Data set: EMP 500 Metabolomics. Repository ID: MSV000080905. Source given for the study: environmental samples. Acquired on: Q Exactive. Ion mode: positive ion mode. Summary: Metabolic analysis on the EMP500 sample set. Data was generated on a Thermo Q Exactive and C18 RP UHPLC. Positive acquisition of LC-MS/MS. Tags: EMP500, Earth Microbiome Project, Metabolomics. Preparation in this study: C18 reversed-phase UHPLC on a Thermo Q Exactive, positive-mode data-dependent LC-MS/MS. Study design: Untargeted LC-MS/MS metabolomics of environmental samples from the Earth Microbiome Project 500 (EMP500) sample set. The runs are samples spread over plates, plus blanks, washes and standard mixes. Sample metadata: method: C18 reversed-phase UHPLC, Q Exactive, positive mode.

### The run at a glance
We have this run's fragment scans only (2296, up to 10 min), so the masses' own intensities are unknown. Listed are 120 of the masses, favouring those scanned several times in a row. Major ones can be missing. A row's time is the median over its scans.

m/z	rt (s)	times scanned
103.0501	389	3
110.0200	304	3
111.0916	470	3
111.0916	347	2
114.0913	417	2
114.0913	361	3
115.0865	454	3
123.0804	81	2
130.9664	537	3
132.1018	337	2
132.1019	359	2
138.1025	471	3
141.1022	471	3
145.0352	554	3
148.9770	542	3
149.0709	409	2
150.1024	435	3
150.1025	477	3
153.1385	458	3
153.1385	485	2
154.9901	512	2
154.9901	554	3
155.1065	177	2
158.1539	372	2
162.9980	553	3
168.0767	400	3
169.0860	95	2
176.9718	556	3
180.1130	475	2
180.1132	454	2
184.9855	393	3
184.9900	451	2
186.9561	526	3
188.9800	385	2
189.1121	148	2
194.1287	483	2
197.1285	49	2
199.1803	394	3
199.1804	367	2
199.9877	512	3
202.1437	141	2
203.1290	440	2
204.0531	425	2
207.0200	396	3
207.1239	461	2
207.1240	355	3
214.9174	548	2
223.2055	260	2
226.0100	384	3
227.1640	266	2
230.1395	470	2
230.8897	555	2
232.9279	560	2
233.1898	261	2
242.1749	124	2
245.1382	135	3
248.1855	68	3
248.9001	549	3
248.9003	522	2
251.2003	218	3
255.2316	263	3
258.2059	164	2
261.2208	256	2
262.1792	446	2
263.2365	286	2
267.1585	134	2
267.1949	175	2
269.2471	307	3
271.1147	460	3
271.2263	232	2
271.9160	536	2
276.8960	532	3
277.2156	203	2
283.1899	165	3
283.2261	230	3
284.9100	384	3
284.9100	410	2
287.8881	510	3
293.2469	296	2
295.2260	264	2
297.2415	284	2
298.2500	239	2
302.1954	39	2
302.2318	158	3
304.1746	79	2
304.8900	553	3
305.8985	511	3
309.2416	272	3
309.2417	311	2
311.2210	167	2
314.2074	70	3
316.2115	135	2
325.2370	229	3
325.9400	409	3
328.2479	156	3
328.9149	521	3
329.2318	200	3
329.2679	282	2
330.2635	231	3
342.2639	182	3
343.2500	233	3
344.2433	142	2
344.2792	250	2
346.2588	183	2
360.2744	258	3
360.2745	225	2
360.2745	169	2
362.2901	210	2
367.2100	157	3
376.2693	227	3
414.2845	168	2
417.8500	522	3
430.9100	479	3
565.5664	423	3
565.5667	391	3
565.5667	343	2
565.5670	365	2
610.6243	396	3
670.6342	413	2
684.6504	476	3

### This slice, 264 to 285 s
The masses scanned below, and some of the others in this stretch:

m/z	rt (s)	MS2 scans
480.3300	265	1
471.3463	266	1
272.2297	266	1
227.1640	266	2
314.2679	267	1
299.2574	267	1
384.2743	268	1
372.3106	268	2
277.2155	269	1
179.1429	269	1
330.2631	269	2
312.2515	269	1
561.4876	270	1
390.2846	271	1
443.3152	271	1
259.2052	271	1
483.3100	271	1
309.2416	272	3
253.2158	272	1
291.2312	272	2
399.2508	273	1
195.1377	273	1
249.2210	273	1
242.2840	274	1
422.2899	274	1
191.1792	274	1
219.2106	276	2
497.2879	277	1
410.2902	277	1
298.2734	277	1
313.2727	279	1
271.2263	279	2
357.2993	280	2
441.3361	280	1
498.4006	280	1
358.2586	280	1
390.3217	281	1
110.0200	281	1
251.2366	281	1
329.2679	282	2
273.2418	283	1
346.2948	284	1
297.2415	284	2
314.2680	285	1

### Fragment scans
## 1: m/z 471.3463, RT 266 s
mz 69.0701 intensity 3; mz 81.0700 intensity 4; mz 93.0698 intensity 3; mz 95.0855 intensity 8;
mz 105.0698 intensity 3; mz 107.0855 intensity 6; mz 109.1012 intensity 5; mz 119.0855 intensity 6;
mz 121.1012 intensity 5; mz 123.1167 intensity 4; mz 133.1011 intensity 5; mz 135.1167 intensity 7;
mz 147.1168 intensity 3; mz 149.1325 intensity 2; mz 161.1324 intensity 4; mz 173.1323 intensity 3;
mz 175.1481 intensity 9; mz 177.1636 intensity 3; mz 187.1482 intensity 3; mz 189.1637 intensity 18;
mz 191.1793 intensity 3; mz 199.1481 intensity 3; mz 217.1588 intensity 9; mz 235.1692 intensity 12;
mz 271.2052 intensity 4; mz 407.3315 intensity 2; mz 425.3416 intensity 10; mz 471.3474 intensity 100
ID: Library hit: enoxolone; C30H46O4; [M+H]+; CC1(C(=O)O)CCC2(C)CCC3(C)C(=CC(=O)C4C5(C)CCC(O)C(C)(C)C5CCC43C)C2C1. Could also be CC1(C(=O)O)CCC2(C)CCC3(C)C(=C2C1)CC(=O)C1C2(C)CCC(O)C(C)(C)C2CCC13C.
Peak formulas, by exact mass:
- 81.0700: C6H9+
- 93.0698: C7H9+
- 95.0855: C7H11+
- 107.0855: C8H11+
- 109.1012: C8H13+
- 119.0855: C9H11+
- 123.1167: C9H15+
- 133.1011: C10H13+
- 135.1167: C10H15+
- 147.1168: C11H15+
- 149.1325: C11H17+
- 161.1324: C12H17+
- 173.1323: C13H17+
- 175.1481: C13H19+
- 177.1636: C13H21+
- 189.1637: C14H21+
- 191.1793: C14H23+
- 199.1481: C15H19+
- 217.1588: C15H21O+
- 235.1692: C15H23O2+
- 271.2052: C19H27O+
- 407.3315: C29H43O+ loss of CH2O2 + H2O
- 425.3416: C29H45O2+ loss of CH2O2
- 471.3474: C30H47O4+ precursor

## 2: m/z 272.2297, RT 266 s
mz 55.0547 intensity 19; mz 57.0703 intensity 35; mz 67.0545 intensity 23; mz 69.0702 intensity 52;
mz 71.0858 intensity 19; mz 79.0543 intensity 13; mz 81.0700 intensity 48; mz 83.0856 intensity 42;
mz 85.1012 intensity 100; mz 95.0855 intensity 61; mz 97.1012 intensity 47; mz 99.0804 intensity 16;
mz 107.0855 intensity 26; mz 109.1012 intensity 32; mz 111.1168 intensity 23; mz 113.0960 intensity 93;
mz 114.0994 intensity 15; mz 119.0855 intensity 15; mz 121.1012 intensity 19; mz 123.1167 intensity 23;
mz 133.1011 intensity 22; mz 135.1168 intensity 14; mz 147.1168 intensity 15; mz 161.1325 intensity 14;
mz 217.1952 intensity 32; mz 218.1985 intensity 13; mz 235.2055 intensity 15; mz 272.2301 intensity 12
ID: Best ion formula, uncertain: C16H31O3+. What was isolated is the M+1 isotope of that ion. Estimated probability 0.88.

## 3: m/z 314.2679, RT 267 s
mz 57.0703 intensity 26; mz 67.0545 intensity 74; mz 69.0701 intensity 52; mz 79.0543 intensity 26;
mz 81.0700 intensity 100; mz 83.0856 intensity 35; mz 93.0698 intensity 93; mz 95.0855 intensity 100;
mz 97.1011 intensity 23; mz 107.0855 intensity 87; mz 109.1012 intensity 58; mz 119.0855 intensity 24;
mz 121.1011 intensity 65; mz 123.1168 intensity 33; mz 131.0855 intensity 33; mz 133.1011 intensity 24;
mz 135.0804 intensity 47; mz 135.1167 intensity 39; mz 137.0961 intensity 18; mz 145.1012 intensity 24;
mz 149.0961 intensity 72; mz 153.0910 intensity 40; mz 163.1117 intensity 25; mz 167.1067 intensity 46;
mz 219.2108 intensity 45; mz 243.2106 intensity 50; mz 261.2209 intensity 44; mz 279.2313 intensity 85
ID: C18H36NO3+; most likely C18H32O3 as [M+NH4]+. No structure assigned. Estimated probability 0.99.
Peak formulas, by exact mass:
- 57.0703: C4H9+
- 67.0545: C5H7+
- 69.0701: C5H9+
- 79.0543: C6H7+
- 81.0700: C6H9+
- 83.0856: C6H11+
- 93.0698: C7H9+
- 95.0855: C7H11+
- 97.1011: C7H13+
- 107.0855: C8H11+
- 109.1012: C8H13+
- 119.0855: C9H11+
- 123.1168: C9H15+
- 131.0855: C10H11+
- 133.1011: C10H13+
- 135.0804: C9H11O+
- 135.1167: C10H15+
- 137.0961: C9H13O+
- 145.1012: C11H13+
- 149.0961: C10H13O+
- 153.0910: C9H13O2+
- 163.1117: C11H15O+
- 167.1067: C10H15O2+
- 219.2108: C16H27+
- 243.2106: C18H27+
- 261.2209: C18H29O+ loss of 2 H2O + NH3
- 279.2313: C18H31O2+ loss of H2O + NH3

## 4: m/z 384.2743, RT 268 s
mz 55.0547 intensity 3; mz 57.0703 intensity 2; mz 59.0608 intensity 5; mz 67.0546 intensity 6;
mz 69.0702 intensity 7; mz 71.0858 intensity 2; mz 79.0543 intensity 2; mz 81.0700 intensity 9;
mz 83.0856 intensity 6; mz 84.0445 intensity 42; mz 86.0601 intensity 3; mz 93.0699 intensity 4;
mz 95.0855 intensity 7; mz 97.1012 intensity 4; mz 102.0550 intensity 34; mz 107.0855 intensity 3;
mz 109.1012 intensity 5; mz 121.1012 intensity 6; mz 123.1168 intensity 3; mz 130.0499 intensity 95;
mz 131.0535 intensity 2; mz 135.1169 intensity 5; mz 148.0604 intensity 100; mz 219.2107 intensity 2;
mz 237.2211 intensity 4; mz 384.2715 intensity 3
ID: [M+H]+ of FA 16:1 amide of glutamic acid, C21H37NO5; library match, given at the level the spectrum supports.
Peak formulas, by exact mass:
- 79.0543: C6H7+
- 81.0700: C6H9+
- 83.0856: C6H11+
- 84.0445: C4H6NO+
- 93.0699: C7H9+
- 95.0855: C7H11+
- 97.1012: C7H13+
- 102.0550: C4H8NO2+
- 107.0855: C8H11+
- 109.1012: C8H13+
- 123.1168: C9H15+
- 130.0499: C5H8NO3+
- 135.1169: C10H15+
- 148.0604: C5H10NO4+
- 219.2107: C16H27+
- 237.2211: C16H29O+
- 384.2715: C21H38NO5+ precursor

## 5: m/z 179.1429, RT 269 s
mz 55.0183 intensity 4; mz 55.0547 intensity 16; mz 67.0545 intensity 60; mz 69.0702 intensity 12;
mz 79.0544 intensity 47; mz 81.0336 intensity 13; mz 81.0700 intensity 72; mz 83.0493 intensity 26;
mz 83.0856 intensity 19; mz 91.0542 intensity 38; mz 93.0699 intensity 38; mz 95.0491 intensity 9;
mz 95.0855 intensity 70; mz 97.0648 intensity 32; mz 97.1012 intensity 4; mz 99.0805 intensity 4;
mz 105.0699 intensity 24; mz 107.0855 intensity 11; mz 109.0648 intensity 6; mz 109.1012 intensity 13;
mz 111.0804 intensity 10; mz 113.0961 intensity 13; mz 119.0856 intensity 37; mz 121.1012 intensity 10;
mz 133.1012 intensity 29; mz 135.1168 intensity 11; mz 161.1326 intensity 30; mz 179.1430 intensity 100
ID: The ion is C12H19O+. Estimated probability 1.00.
Peak formulas, by exact mass:
- 55.0183: C3H3O+
- 55.0547: C4H7+
- 67.0545: C5H7+
- 69.0702: C5H9+
- 79.0544: C6H7+
- 81.0336: C5H5O+ loss of C7H14
- 81.0700: C6H9+ loss of C6H10O
- 83.0493: C5H7O+ loss of C7H12
- 83.0856: C6H11+ loss of C6H8O
- 91.0542: C7H7+ loss of C5H12O
- 93.0699: C7H9+ loss of C5H10O
- 95.0491: C6H7O+ loss of C6H12
- 95.0855: C7H11+ loss of C5H8O
- 97.0648: C6H9O+ loss of C6H10
- 97.1012: C7H13+ loss of C5H6O
- 99.0805: C6H11O+ loss of C6H8
- 105.0699: C8H9+ loss of C4H10O
- 107.0855: C8H11+ loss of C4H8O
- 109.0648: C7H9O+ loss of C5H10
- 109.1012: C8H13+ loss of C4H6O
- 111.0804: C7H11O+ loss of C5H8
- 113.0961: C7H13O+ loss of C5H6
- 119.0856: C9H11+ loss of C3H8O
- 133.1012: C10H13+ loss of C2H6O
- 135.1168: C10H15+ loss of C2H4O
- 161.1326: C12H17+ loss of H2O
- 179.1430: C12H19O+ precursor

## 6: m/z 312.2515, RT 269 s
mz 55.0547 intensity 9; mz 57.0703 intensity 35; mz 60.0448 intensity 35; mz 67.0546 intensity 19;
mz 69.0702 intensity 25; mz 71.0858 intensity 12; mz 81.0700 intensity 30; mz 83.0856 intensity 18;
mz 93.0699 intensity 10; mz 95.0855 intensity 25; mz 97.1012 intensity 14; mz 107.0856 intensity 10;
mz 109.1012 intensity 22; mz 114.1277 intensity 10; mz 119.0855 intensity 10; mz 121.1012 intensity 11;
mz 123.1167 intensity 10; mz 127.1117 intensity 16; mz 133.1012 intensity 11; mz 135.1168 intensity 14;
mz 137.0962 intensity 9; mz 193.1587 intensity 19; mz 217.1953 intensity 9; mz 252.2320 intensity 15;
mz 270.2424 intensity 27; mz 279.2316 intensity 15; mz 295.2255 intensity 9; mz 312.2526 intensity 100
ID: The ion is C18H34NO3+. Estimated probability 0.97.
Peak formulas, by exact mass:
- 55.0547: C4H7+
- 57.0703: C4H9+
- 60.0448: C2H6NO+
- 67.0546: C5H7+
- 69.0702: C5H9+
- 71.0858: C5H11+
- 81.0700: C6H9+
- 83.0856: C6H11+
- 93.0699: C7H9+
- 95.0855: C7H11+
- 97.1012: C7H13+
- 107.0856: C8H11+
- 109.1012: C8H13+
- 114.1277: C7H16N+
- 119.0855: C9H11+
- 123.1167: C9H15+
- 127.1117: C8H15O+
- 133.1012: C10H13+
- 135.1168: C10H15+
- 137.0962: C9H13O+
- 193.1587: C13H21O+
- 217.1953: C16H25+
- 252.2320: C16H30NO+ loss of C2H4O2
- 270.2424: C16H32NO2+ loss of C2H2O
- 295.2255: C18H31O3+ loss of NH3
- 312.2526: C18H34NO3+ precursor

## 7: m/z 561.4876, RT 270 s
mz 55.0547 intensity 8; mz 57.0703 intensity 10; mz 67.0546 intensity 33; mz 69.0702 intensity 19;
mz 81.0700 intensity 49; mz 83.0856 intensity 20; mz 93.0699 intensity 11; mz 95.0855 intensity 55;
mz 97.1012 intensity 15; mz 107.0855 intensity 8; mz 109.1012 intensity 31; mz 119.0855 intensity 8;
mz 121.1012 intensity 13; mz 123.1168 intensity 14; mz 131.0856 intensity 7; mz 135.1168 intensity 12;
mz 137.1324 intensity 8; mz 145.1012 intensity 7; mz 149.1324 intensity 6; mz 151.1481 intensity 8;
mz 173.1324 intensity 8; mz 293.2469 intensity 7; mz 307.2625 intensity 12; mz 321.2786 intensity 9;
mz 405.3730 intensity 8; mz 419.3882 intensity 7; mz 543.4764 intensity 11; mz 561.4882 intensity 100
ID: The ion is C36H65O4+. Estimated probability 1.00.
Peak formulas, by exact mass:
- 55.0547: C4H7+
- 57.0703: C4H9+
- 67.0546: C5H7+
- 69.0702: C5H9+
- 81.0700: C6H9+
- 83.0856: C6H11+
- 93.0699: C7H9+
- 95.0855: C7H11+
- 97.1012: C7H13+
- 107.0855: C8H11+
- 109.1012: C8H13+
- 119.0855: C9H11+
- 123.1168: C9H15+
- 131.0856: C10H11+
- 135.1168: C10H15+
- 137.1324: C10H17+
- 145.1012: C11H13+
- 149.1324: C11H17+
- 151.1481: C11H19+
- 173.1324: C13H17+
- 293.2469: C19H33O2+
- 307.2625: C20H35O2+
- 321.2786: C21H37O2+
- 405.3730: C27H49O2+
- 419.3882: C28H51O2+
- 543.4764: C36H63O3+ loss of H2O
- 561.4882: C36H65O4+ precursor

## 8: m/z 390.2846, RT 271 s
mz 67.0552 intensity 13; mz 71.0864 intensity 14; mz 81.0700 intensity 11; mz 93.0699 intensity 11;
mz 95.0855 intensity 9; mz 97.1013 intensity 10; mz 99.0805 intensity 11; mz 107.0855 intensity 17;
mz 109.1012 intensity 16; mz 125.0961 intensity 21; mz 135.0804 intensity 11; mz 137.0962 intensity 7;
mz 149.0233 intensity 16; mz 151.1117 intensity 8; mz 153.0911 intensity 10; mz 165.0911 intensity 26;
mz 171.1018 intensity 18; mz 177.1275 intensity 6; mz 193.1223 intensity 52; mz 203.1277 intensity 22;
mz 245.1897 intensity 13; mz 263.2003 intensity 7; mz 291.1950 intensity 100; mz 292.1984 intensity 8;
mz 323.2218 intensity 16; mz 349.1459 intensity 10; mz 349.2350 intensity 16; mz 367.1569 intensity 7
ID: Best ion formula, uncertain: C20H40NO6+. Estimated probability 0.70.
Peak formulas, by exact mass:
- 67.0552: C5H7+
- 71.0864: C5H11+
- 81.0700: C6H9+
- 93.0699: C7H9+
- 95.0855: C7H11+
- 97.1013: C7H13+
- 99.0805: C6H11O+
- 107.0855: C8H11+
- 109.1012: C8H13+
- 125.0961: C8H13O+
- 135.0804: C9H11O+
- 137.0962: C9H13O+
- 149.0233: C8H5O3+
- 151.1117: C10H15O+
- 153.0911: C9H13O2+
- 165.0911: C10H13O2+
- 171.1018: C9H15O3+
- 177.1275: C12H17O+
- 193.1223: C12H17O2+
- 203.1277: C10H19O4+
- 245.1897: C17H25O+
- 263.2003: C17H27O2+
- 291.1950: C18H27O3+
- 323.2218: C19H31O4+

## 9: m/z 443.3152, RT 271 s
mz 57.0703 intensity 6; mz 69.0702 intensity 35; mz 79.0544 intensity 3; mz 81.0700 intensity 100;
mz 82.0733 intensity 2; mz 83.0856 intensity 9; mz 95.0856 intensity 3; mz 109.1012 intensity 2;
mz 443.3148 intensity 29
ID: C28H43O4+; most likely C28H42O4 as [M+H]+. No structure assigned. Estimated probability 0.86.
Peak formulas, by exact mass:
- 57.0703: C4H9+
- 69.0702: C5H9+
- 81.0700: C6H9+
- 83.0856: C6H11+
- 443.3148: C28H43O4+ precursor

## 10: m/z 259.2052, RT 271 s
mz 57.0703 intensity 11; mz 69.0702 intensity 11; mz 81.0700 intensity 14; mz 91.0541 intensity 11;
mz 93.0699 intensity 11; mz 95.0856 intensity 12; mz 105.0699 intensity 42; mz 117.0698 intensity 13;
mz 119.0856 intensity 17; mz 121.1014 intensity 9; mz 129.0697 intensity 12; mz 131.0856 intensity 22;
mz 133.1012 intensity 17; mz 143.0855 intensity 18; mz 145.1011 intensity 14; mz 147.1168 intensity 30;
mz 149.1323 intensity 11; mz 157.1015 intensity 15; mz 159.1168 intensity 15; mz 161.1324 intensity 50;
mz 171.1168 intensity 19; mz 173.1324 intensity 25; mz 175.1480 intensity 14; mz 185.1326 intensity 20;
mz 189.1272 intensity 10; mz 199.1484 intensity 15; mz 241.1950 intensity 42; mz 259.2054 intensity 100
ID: The ion is C18H27O+. Estimated probability 1.00.
Peak formulas, by exact mass:
- 57.0703: C4H9+
- 69.0702: C5H9+
- 81.0700: C6H9+
- 91.0541: C7H7+
- 93.0699: C7H9+
- 95.0856: C7H11+
- 105.0699: C8H9+
- 117.0698: C9H9+
- 119.0856: C9H11+
- 129.0697: C10H9+
- 131.0856: C10H11+
- 133.1012: C10H13+
- 143.0855: C11H11+
- 145.1011: C11H13+
- 147.1168: C11H15+
- 149.1323: C11H17+
- 157.1015: C12H13+
- 159.1168: C12H15+
- 161.1324: C12H17+ loss of C6H10O
- 171.1168: C13H15+ loss of C5H12O
- 173.1324: C13H17+ loss of C5H10O
- 175.1480: C13H19+ loss of C5H8O
- 185.1326: C14H17+ loss of C4H10O
- 189.1272: C13H17O+ loss of C5H10
- 199.1484: C15H19+ loss of C3H8O
- 241.1950: C18H25+ loss of H2O
- 259.2054: C18H27O+ precursor

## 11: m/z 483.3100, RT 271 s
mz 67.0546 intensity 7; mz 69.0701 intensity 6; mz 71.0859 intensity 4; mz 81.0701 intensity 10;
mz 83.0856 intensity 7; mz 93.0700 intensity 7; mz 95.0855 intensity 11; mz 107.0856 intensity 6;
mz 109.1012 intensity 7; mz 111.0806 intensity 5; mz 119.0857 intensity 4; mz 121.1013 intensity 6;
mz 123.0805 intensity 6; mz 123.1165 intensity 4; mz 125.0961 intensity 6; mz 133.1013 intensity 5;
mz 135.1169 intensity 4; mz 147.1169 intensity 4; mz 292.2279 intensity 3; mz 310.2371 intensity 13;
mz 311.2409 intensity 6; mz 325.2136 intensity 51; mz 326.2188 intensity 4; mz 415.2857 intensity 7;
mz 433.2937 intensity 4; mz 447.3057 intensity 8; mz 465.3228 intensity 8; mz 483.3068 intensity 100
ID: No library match. Formula: undetermined. Low-mass fragments fit 147.1169 C11H15+, 135.1169 C10H15+, 133.1013 C10H13+, 125.0961 C8H13O+, 123.1165 C9H15+, 123.0805 C8H11O+, 119.0857 C9H11+, 111.0806 C7H11O+, 109.1012 C8H13+, 107.0856 C8H11+, 95.0855 C7H11+, 93.0700 C7H9+, 83.0856 C6H11+, 81.0701 C6H9+, 71.0859 C5H11+, 69.0701 C5H9+, 67.0546 C5H7+.

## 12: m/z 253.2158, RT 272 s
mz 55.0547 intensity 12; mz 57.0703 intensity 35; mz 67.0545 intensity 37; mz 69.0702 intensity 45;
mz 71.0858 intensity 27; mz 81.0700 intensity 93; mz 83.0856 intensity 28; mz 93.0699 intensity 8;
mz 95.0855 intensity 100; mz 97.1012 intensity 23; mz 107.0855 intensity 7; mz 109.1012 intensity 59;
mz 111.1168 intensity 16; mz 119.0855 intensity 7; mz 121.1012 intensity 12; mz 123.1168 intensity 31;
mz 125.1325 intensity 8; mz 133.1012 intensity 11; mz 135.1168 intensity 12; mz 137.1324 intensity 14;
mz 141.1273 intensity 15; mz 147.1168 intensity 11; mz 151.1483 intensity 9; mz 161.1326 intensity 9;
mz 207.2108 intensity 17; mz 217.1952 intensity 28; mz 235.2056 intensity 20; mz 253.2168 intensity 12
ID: The ion is C16H29O2+. Estimated probability 1.00. Likely class: Fatty Acyls.
Peak formulas, by exact mass:
- 55.0547: C4H7+
- 57.0703: C4H9+
- 67.0545: C5H7+
- 69.0702: C5H9+
- 71.0858: C5H11+
- 81.0700: C6H9+
- 83.0856: C6H11+
- 93.0699: C7H9+
- 95.0855: C7H11+
- 97.1012: C7H13+
- 107.0855: C8H11+
- 109.1012: C8H13+
- 111.1168: C8H15+
- 119.0855: C9H11+
- 123.1168: C9H15+
- 125.1325: C9H17+
- 133.1012: C10H13+
- 135.1168: C10H15+
- 137.1324: C10H17+
- 141.1273: C9H17O+
- 151.1483: C11H19+
- 207.2108: C15H27+ loss of CH2O2
- 217.1952: C16H25+ loss of 2 H2O
- 235.2056: C16H27O+ loss of H2O
- 253.2168: C16H29O2+ precursor

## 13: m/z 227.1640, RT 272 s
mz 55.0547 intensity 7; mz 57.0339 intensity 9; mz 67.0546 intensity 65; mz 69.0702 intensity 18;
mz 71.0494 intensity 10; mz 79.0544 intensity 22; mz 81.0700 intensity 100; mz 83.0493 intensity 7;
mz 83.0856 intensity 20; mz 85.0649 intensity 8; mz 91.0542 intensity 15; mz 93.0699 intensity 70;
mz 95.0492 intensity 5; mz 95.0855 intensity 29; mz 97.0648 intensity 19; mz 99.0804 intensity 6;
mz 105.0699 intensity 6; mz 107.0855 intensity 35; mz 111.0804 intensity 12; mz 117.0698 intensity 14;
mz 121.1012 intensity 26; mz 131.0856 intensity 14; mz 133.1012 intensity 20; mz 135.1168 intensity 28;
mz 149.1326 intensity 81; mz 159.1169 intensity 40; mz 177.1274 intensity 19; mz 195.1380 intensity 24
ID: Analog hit: Dodecanedioic acid | O=C(O)CCCCCCCCCCC(=O)O | [M+H-H2O]+ | delta +14.0157 | +CH2. Ion formula C13H23O3+. The link is tentative.
Peak formulas, by exact mass:
- 55.0547: C4H7+
- 57.0339: C3H5O+
- 67.0546: C5H7+
- 69.0702: C5H9+
- 71.0494: C4H7O+
- 79.0544: C6H7+
- 81.0700: C6H9+
- 83.0493: C5H7O+
- 83.0856: C6H11+
- 85.0649: C5H9O+
- 91.0542: C7H7+
- 93.0699: C7H9+
- 95.0855: C7H11+
- 97.0648: C6H9O+
- 99.0804: C6H11O+
- 105.0699: C8H9+
- 107.0855: C8H11+
- 111.0804: C7H11O+
- 117.0698: C9H9+
- 131.0856: C10H11+
- 133.1012: C10H13+
- 135.1168: C10H15+ loss of C3H8O3
- 149.1326: C11H17+ loss of C2H6O3
- 159.1169: C12H15+

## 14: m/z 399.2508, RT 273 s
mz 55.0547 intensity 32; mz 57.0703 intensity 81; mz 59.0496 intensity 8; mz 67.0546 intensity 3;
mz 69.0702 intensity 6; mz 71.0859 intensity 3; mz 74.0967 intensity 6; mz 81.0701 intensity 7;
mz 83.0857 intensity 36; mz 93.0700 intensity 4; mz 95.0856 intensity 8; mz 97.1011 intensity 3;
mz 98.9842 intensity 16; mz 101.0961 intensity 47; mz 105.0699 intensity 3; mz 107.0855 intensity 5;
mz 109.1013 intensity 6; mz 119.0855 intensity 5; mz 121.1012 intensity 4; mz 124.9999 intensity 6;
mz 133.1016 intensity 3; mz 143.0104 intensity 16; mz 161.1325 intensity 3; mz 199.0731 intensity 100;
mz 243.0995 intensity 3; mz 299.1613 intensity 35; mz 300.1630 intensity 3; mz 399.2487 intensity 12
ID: Tri(butoxyethyl)phosphate, CCCCOCCOP(=O)(OCCOCCCC)OCCOCCCC; C18H39O7P, [M+H]+. No standard was run. Estimated probability 0.95. Likely class: Organic phosphoric acids and derivatives.
Chance of each structure for C18H39O7P [M+H]+:
- Tri(butoxyethyl)phosphate, CCCCOCCOP(=O)(OCCOCCCC)OCCOCCCC: 0.95
- something else: 0.05
Peak formulas, by exact mass:
- 55.0547: C4H7+
- 57.0703: C4H9+ (*CCCC)
- 59.0496: C3H7O+
- 69.0702: C5H9+
- 81.0701: C6H9+
- 83.0857: C6H11+
- 95.0856: C7H11+
- 98.9842: H4O4P+
- 101.0961: C6H13O+ (*CCOCCCC)
- 107.0855: C8H11+
- 109.1013: C8H13+
- 119.0855: C9H11+
- 124.9999: C2H6O4P+
- 143.0104: C2H8O5P+
- 199.0731: C6H16O5P+
- 299.1613: C12H28O6P+ (*OP(=O)(OCCOCCCC)OCCOCCCC)
- 399.2487: C18H40O7P+ precursor

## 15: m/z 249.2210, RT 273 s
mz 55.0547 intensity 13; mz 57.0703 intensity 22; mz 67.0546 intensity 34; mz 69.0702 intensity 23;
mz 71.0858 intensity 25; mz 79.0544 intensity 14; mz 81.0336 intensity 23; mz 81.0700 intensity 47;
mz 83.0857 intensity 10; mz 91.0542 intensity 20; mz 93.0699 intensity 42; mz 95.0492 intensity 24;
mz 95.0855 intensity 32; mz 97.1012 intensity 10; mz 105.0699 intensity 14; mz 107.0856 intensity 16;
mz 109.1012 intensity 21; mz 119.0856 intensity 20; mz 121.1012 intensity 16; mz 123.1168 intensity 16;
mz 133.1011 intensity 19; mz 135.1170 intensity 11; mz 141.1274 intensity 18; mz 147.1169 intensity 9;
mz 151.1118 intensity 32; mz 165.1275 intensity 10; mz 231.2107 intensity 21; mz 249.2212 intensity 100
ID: The ion is C17H29O+. Estimated probability 1.00.
Peak formulas, by exact mass:
- 55.0547: C4H7+
- 57.0703: C4H9+
- 67.0546: C5H7+
- 69.0702: C5H9+
- 71.0858: C5H11+
- 79.0544: C6H7+
- 81.0336: C5H5O+
- 81.0700: C6H9+
- 83.0857: C6H11+
- 91.0542: C7H7+
- 93.0699: C7H9+
- 95.0492: C6H7O+
- 95.0855: C7H11+
- 97.1012: C7H13+
- 105.0699: C8H9+
- 107.0856: C8H11+
- 109.1012: C8H13+
- 119.0856: C9H11+
- 123.1168: C9H15+
- 133.1011: C10H13+
- 135.1170: C10H15+
- 141.1274: C9H17O+
- 147.1169: C11H15+
- 151.1118: C10H15O+ loss of C7H14
- 165.1275: C11H17O+ loss of C6H12
- 231.2107: C17H27+ loss of H2O
- 249.2212: C17H29O+ precursor

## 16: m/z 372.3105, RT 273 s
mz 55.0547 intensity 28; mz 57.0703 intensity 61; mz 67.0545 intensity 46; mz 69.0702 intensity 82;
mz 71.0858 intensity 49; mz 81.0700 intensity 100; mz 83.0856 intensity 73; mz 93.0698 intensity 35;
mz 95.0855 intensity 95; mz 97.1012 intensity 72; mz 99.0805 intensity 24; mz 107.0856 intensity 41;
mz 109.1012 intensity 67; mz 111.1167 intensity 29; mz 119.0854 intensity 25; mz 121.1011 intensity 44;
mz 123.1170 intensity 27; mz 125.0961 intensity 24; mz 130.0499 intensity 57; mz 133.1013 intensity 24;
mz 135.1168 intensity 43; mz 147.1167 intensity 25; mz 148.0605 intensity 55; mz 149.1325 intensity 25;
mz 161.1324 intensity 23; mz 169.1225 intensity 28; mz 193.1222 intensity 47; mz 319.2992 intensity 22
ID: The ion is C21H42NO4+. Estimated probability 1.00.
Peak formulas, by exact mass:
- 55.0547: C4H7+
- 57.0703: C4H9+
- 67.0545: C5H7+
- 69.0702: C5H9+
- 71.0858: C5H11+
- 81.0700: C6H9+
- 83.0856: C6H11+
- 93.0698: C7H9+
- 95.0855: C7H11+
- 97.1012: C7H13+
- 99.0805: C6H11O+
- 107.0856: C8H11+
- 109.1012: C8H13+
- 111.1167: C8H15+
- 119.0854: C9H11+
- 123.1170: C9H15+
- 125.0961: C8H13O+
- 133.1013: C10H13+
- 135.1168: C10H15+
- 147.1167: C11H15+
- 149.1325: C11H17+
- 161.1324: C12H17+
- 169.1225: C10H17O2+
- 193.1222: C12H17O2+

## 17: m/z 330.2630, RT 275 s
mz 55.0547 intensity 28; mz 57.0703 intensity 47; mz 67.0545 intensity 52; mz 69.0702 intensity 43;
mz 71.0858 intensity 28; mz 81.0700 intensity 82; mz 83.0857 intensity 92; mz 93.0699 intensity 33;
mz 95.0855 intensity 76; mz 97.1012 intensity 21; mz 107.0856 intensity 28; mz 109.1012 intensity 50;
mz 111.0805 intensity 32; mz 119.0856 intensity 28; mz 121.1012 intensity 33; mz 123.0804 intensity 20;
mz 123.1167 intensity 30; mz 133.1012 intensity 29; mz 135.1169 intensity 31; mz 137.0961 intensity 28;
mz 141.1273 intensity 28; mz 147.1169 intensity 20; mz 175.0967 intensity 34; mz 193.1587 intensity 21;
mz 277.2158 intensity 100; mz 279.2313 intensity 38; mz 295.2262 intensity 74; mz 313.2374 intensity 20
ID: C18H36NO4+; most likely C18H32O4 as [M+NH4]+. No structure assigned. Estimated probability 0.94.
Peak formulas, by exact mass:
- 55.0547: C4H7+
- 57.0703: C4H9+
- 67.0545: C5H7+
- 69.0702: C5H9+
- 71.0858: C5H11+
- 81.0700: C6H9+
- 83.0857: C6H11+
- 93.0699: C7H9+
- 95.0855: C7H11+
- 97.1012: C7H13+
- 107.0856: C8H11+
- 109.1012: C8H13+
- 111.0805: C7H11O+
- 119.0856: C9H11+
- 123.0804: C8H11O+
- 123.1167: C9H15+
- 133.1012: C10H13+
- 135.1169: C10H15+
- 137.0961: C9H13O+
- 141.1273: C9H17O+
- 147.1169: C11H15+
- 175.0967: C8H15O4+
- 277.2158: C18H29O2+ loss of 2 H2O + NH3
- 295.2262: C18H31O3+ loss of H2O + NH3
- 313.2374: C18H33O4+ loss of NH3

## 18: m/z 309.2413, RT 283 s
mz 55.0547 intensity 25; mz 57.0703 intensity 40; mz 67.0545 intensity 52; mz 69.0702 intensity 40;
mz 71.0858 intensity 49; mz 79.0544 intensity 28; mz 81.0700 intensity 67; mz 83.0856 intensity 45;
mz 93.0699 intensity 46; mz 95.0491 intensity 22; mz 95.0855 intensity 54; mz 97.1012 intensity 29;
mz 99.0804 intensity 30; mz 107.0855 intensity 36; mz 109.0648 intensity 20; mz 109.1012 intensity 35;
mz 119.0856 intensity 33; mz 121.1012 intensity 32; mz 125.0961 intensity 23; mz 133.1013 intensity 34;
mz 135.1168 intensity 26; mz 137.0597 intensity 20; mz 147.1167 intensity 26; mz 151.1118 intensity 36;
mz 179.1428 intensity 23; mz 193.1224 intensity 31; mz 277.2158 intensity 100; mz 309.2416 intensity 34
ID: Tentatively the lipid FA 18:3;O methyl ester (C19H32O3, [M+H]+). Estimated probability 0.62.
Peak formulas, by exact mass:
- 55.0547: C4H7+
- 57.0703: C4H9+
- 67.0545: C5H7+
- 69.0702: C5H9+
- 71.0858: C5H11+
- 79.0544: C6H7+
- 81.0700: C6H9+
- 83.0856: C6H11+
- 93.0699: C7H9+
- 95.0491: C6H7O+
- 95.0855: C7H11+
- 97.1012: C7H13+
- 99.0804: C6H11O+
- 107.0855: C8H11+
- 109.0648: C7H9O+
- 109.1012: C8H13+
- 119.0856: C9H11+
- 125.0961: C8H13O+
- 133.1013: C10H13+
- 135.1168: C10H15+
- 137.0597: C8H9O2+
- 147.1167: C11H15+
- 151.1118: C10H15O+
- 179.1428: C12H19O+
- 193.1224: C12H17O2+
- 277.2158: C18H29O2+ loss of CH4O
- 309.2416: C19H33O3+ precursor

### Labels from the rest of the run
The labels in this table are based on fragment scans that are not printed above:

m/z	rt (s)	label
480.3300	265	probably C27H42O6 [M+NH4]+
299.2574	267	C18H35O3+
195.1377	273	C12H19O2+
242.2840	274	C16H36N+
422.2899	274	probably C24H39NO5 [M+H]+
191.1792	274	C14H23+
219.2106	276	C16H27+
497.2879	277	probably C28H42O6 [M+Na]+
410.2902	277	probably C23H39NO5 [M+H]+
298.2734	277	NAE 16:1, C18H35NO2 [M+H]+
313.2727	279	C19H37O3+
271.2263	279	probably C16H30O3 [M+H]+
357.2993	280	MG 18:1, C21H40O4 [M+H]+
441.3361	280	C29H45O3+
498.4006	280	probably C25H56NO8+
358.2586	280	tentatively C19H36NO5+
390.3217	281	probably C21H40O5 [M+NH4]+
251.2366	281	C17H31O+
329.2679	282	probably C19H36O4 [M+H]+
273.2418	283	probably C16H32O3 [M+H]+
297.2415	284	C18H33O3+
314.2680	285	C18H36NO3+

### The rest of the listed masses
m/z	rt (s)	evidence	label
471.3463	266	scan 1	putatively enoxolone or an isomer, C30H46O4 [M+H]+
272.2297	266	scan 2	perhaps an isotope peak of C16H31O3+
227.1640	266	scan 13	C13H23O3+
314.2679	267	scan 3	probably C18H32O3 [M+NH4]+
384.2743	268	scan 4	putatively FA 16:1 amide of glutamic acid, C21H37NO5 [M+H]+
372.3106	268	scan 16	C21H42NO4+
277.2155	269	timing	probably [M+H-2H2O]+ of the molecule that gives 330.2631 (C18H32O4)
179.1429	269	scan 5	C12H19O+
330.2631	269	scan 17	probably C18H32O4 [M+NH4]+
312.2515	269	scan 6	C18H34NO3+
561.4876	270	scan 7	C36H65O4+
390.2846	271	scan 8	tentatively C20H40NO6+
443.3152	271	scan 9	probably C28H42O4 [M+H]+
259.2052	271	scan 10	C18H27O+
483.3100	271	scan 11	unknown
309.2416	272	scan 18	tentatively FA 18:3;O methyl ester, C19H32O3 [M+H]+
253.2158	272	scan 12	C16H29O2+
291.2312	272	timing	probably [M+H-H2O]+ of the molecule that gives 309.2416 (tentatively FA 18:3;O methyl ester)
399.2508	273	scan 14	Tri(butoxyethyl)phosphate, C18H39O7P [M+H]+, usually a lab contaminant
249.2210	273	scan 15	C17H29O+
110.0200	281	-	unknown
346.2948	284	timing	probably [M+NH4]+ of the molecule that gives 329.2679 (C19H36O4)

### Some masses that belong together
- At 269 s, 2 masses probably come from one molecule, C18H32O4: 330.2631 [M+NH4]+ and 277.2155 [M+H-2H2O]+.
- At 272 s, 2 masses probably come from one molecule, tentatively FA 18:3;O methyl ester (C19H32O3): 309.2416 [M+H]+ and 291.2312 [M+H-H2O]+.
- At 282 s, 2 masses probably come from one molecule, C19H36O4: 329.2679 [M+H]+ and 346.2948 [M+NH4]+.